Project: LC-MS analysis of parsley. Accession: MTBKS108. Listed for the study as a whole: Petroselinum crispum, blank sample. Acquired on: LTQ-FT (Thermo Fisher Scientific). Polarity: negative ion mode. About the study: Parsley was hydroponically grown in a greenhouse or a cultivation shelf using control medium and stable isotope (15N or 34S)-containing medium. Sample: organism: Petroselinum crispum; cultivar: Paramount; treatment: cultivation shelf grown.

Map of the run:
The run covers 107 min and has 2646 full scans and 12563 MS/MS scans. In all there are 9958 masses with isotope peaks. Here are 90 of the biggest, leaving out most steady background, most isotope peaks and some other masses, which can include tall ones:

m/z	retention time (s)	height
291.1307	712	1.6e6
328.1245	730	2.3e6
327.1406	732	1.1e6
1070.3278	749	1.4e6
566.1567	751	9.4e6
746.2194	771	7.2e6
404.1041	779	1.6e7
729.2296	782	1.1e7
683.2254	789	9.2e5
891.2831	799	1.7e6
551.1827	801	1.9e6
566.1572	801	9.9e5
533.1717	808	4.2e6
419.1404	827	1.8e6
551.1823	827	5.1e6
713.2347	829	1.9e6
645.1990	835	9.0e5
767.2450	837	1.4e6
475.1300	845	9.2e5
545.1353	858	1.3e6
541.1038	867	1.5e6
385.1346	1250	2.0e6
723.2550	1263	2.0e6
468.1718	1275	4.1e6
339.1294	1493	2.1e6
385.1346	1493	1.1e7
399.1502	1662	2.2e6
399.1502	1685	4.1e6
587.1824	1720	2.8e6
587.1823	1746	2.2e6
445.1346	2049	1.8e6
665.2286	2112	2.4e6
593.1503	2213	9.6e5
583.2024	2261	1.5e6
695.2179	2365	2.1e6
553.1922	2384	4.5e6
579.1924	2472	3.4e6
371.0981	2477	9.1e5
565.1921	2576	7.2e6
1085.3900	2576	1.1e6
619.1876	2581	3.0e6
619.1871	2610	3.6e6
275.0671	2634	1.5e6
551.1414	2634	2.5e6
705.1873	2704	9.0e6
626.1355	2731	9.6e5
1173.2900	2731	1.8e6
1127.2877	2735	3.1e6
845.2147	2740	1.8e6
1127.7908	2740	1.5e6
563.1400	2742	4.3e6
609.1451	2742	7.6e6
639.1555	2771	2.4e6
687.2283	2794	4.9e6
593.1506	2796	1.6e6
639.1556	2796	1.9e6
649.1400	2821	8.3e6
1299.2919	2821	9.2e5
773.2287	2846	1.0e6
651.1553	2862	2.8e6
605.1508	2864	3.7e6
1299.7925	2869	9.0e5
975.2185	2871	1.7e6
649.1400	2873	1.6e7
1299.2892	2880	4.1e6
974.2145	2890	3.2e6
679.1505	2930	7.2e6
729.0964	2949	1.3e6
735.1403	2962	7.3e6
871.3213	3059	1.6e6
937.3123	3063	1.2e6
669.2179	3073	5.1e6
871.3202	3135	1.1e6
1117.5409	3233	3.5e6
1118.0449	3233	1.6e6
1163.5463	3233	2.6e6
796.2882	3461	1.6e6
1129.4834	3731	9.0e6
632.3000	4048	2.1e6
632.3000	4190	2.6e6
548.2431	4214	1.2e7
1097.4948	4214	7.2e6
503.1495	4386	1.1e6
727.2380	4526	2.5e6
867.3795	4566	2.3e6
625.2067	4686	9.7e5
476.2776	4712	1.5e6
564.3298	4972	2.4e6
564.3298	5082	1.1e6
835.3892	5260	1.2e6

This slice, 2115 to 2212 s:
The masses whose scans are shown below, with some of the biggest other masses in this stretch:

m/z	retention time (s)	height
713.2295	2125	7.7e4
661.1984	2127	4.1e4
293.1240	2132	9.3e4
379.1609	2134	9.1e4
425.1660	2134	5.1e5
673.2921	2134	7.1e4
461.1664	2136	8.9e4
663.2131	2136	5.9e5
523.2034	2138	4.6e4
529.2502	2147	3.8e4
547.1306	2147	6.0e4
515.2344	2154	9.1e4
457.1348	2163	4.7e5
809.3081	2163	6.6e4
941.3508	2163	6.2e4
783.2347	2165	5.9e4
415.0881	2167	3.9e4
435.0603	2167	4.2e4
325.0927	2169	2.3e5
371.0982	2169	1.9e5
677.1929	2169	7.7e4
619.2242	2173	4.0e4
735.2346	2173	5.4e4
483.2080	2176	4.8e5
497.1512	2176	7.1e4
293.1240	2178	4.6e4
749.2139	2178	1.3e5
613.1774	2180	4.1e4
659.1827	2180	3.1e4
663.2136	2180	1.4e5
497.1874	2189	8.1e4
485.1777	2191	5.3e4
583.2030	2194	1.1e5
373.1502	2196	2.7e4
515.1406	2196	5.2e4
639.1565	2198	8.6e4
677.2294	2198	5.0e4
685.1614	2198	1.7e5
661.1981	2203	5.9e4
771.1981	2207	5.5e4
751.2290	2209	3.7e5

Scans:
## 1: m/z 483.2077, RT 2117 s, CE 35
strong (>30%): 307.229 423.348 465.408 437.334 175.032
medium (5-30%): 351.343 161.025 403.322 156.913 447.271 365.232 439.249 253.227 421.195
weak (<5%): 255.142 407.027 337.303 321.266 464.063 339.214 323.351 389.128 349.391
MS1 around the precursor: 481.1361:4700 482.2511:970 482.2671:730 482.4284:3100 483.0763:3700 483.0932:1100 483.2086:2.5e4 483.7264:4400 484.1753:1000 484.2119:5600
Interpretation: The ion is C20H35O13-. This scan alone may not settle the call. Much of the strong signal is not assigned to this ion.

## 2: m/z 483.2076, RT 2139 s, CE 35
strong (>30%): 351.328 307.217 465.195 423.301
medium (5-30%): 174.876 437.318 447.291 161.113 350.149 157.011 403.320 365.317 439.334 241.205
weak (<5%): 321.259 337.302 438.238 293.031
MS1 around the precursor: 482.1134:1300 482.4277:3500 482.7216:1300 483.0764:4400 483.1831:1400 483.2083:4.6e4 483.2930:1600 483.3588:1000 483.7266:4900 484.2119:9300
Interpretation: The ion is C20H35O13-. This scan alone may not settle the call. Much of the strong signal is not assigned to this ion.

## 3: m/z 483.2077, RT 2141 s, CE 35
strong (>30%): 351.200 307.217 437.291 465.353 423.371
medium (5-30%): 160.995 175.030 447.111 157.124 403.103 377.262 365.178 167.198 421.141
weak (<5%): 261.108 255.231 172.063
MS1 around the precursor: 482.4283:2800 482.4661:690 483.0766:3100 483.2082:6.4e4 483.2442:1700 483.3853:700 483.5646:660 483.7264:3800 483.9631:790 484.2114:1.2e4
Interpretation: The ion is C20H35O13-. This scan alone may not settle the call. Much of the strong signal is not assigned to this ion.

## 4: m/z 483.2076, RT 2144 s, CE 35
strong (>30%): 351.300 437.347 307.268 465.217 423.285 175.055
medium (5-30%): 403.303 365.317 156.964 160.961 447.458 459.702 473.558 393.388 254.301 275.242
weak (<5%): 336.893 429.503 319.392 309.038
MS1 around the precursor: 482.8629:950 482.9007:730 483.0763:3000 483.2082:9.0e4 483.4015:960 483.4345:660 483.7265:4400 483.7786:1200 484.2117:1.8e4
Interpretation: The ion is C20H35O13-. This scan alone may not settle the call. Much of the strong signal is not assigned to this ion.

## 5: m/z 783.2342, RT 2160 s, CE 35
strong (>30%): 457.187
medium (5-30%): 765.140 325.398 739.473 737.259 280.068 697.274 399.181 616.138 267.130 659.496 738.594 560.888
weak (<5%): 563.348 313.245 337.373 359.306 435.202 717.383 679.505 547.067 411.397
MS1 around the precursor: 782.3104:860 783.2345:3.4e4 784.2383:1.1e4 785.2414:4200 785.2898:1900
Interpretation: Tentative composition C35H43O20-. This scan alone may not settle the call.
Peak formulas, by exact mass:
- 399.181 C23H27O6-
- 457.187 C25H29O8-

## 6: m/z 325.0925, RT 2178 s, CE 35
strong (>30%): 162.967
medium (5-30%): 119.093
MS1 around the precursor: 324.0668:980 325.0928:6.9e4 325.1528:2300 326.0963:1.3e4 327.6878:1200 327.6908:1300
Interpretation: Tentative composition C15H17O8-. This ion alone may not settle the call. Much of the strong signal is not assigned to this ion.

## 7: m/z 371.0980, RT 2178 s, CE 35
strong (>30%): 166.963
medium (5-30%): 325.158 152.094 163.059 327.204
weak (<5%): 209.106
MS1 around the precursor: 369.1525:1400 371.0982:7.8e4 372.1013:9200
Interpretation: Tentative composition C16H19O10-. This scan alone may not settle the call. Much of the strong signal is not assigned to this ion.

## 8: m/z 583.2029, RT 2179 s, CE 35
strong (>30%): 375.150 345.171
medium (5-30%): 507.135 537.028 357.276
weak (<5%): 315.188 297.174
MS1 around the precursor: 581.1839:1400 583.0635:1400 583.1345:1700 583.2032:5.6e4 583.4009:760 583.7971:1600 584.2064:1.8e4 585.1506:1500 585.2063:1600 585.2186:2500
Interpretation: Tentative composition C27H35O14-.
Peak formulas, by exact mass:
- 345.171 C20H25O5-
- 375.150 C13H27O12-
Ranked candidates for C26H34O12 [M+HCOO]-:
- Olivil 4'-O-glucoside, COc1cc(C2OCC(O)(Cc3ccc(OC4OC(CO)C(O)C(O)C4O)c(OC)c3)C2CO)ccc1O, p=0.09
- COc1cc2c(cc1O)CC(O)(CO)C(CO)C2c1ccc(OC2OC(CO)C(O)C(O)C2O)c(OC)c1, p=0.03
- other, p=0.88

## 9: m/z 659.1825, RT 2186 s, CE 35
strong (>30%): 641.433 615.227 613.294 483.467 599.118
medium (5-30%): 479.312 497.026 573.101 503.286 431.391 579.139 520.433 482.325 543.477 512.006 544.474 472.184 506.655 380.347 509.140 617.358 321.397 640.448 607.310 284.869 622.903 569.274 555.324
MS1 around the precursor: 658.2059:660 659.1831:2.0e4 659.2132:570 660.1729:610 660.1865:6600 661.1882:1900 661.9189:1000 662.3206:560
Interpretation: Tentative composition C28H35O18-. This ion alone may not settle the call. Much of the strong signal is not assigned to this ion.

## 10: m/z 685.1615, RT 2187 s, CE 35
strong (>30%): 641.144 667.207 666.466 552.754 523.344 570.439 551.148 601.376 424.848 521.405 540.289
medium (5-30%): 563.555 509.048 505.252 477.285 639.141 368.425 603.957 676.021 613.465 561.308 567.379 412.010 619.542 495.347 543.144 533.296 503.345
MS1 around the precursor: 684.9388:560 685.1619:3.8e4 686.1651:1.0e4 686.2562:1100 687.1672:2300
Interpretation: Tentative composition C29H33O19-. Much of the strong signal is not assigned to this ion.

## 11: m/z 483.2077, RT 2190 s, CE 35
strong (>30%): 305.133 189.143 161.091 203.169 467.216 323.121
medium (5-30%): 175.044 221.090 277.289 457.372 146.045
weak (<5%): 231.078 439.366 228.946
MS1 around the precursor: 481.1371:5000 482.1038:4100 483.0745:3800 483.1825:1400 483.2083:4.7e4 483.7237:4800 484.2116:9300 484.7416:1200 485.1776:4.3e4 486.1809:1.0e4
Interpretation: The ion is best explained as C23H28FN8OS-.
Peak formulas, by exact mass:
- 146.045 C6H9FNS-
- 175.044 C10H6FNO-•
- 189.143 C9H21N2S-

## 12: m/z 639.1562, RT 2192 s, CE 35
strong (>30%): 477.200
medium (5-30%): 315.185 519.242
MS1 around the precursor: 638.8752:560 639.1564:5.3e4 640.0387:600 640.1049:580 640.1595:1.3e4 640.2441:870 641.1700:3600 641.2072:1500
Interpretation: Tentative composition C28H31O17-. This ion alone may not settle the call. Much of the strong signal is not assigned to this ion.

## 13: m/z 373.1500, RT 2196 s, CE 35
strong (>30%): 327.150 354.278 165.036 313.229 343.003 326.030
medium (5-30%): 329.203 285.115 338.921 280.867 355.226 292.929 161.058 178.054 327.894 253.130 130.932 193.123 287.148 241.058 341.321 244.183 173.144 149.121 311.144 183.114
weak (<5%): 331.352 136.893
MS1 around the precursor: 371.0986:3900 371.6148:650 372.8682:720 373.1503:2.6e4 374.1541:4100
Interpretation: Tentative composition C17H25O9-. Much of the strong signal is not assigned to this ion.

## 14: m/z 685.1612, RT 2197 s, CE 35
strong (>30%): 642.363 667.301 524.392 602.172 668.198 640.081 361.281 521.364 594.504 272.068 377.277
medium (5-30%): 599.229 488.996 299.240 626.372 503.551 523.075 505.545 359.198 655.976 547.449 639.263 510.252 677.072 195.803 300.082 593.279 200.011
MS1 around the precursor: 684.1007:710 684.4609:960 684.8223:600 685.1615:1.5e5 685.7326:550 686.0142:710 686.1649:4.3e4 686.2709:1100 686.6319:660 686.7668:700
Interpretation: Tentative composition C29H33O19-. Much of the strong signal is not assigned to this ion.

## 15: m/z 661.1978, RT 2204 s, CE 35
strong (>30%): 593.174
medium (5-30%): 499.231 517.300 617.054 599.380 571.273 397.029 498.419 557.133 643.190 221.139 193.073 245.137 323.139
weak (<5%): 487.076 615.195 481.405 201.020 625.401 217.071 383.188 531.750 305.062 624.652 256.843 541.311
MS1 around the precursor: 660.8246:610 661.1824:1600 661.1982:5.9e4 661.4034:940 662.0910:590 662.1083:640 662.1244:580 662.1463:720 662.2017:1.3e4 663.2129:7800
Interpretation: Ion C28H28F3N8O8-; neutral C28H29F3N8O8, RDBE 17; structure open.
Peak formulas, by exact mass:
- 193.073 C8H9N4O2-
- 499.231 C25H28F3N7O-•
- 557.133 C23H19F2N8O7-
- 615.195 C27H26F3N8O6- (loss of CH2O2)
- 643.190 C28H26F3N8O7- (loss of H2O)

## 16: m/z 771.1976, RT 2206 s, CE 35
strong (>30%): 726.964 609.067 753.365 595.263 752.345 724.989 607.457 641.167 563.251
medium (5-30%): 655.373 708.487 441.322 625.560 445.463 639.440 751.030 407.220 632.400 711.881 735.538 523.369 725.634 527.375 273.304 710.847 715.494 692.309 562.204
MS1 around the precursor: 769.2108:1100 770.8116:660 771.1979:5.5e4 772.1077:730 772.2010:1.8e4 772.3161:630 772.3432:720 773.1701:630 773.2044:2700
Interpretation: Tentative composition C33H39O21-. This scan alone may not settle the call. Much of the strong signal is not assigned to this ion.

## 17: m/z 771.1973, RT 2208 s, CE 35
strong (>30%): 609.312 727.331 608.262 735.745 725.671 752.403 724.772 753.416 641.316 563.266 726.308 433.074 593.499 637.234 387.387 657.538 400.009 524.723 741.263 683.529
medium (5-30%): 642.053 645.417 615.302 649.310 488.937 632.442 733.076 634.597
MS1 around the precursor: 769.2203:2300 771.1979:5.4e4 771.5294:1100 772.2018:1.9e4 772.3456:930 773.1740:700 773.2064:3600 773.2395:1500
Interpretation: Tentative composition C33H39O21-. Much of the strong signal is not assigned to this ion.

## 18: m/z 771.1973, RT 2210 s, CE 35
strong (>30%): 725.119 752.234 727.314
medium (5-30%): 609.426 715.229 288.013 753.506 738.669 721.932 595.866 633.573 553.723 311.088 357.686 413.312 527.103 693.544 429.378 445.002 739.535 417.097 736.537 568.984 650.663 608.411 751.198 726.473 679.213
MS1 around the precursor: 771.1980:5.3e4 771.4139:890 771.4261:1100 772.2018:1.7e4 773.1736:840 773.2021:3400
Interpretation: Tentative composition C33H39O21-. This scan alone may not settle the call. Much of the strong signal is not assigned to this ion.

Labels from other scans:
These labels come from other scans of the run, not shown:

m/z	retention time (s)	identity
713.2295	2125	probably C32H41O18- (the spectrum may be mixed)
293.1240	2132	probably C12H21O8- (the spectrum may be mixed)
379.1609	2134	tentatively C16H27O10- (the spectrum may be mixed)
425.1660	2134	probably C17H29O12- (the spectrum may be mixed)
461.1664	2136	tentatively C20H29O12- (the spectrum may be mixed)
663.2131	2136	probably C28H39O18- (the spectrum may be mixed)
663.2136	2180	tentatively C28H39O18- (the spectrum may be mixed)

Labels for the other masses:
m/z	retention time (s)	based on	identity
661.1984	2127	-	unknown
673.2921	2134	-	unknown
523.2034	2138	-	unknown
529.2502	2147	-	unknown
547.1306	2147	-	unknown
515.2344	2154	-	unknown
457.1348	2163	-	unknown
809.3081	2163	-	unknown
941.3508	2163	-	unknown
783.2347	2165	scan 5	tentatively C35H43O20-
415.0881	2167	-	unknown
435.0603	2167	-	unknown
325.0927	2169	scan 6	tentatively C15H17O8- (the spectrum may be mixed)
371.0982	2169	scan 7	tentatively C16H19O10- (the spectrum may be mixed)
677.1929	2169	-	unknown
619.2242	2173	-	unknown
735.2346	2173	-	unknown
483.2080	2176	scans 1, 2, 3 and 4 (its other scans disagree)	probably C20H35O13- (the spectrum may be mixed)
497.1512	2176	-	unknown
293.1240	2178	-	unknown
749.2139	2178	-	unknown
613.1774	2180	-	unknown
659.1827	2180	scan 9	tentatively C28H35O18- (the spectrum may be mixed)
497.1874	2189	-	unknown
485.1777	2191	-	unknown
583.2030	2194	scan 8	tentatively C27H35O14-
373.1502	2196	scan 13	tentatively C17H25O9- (the spectrum may be mixed)
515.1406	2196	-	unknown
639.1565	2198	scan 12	tentatively C28H31O17- (the spectrum may be mixed)
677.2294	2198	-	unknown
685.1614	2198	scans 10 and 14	tentatively C29H33O19- (the spectrum may be mixed)
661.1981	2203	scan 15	C28H28F3N8O8-
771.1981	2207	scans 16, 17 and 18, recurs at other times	tentatively C33H39O21- (the spectrum may be mixed) (perhaps background, or a peak's tail)
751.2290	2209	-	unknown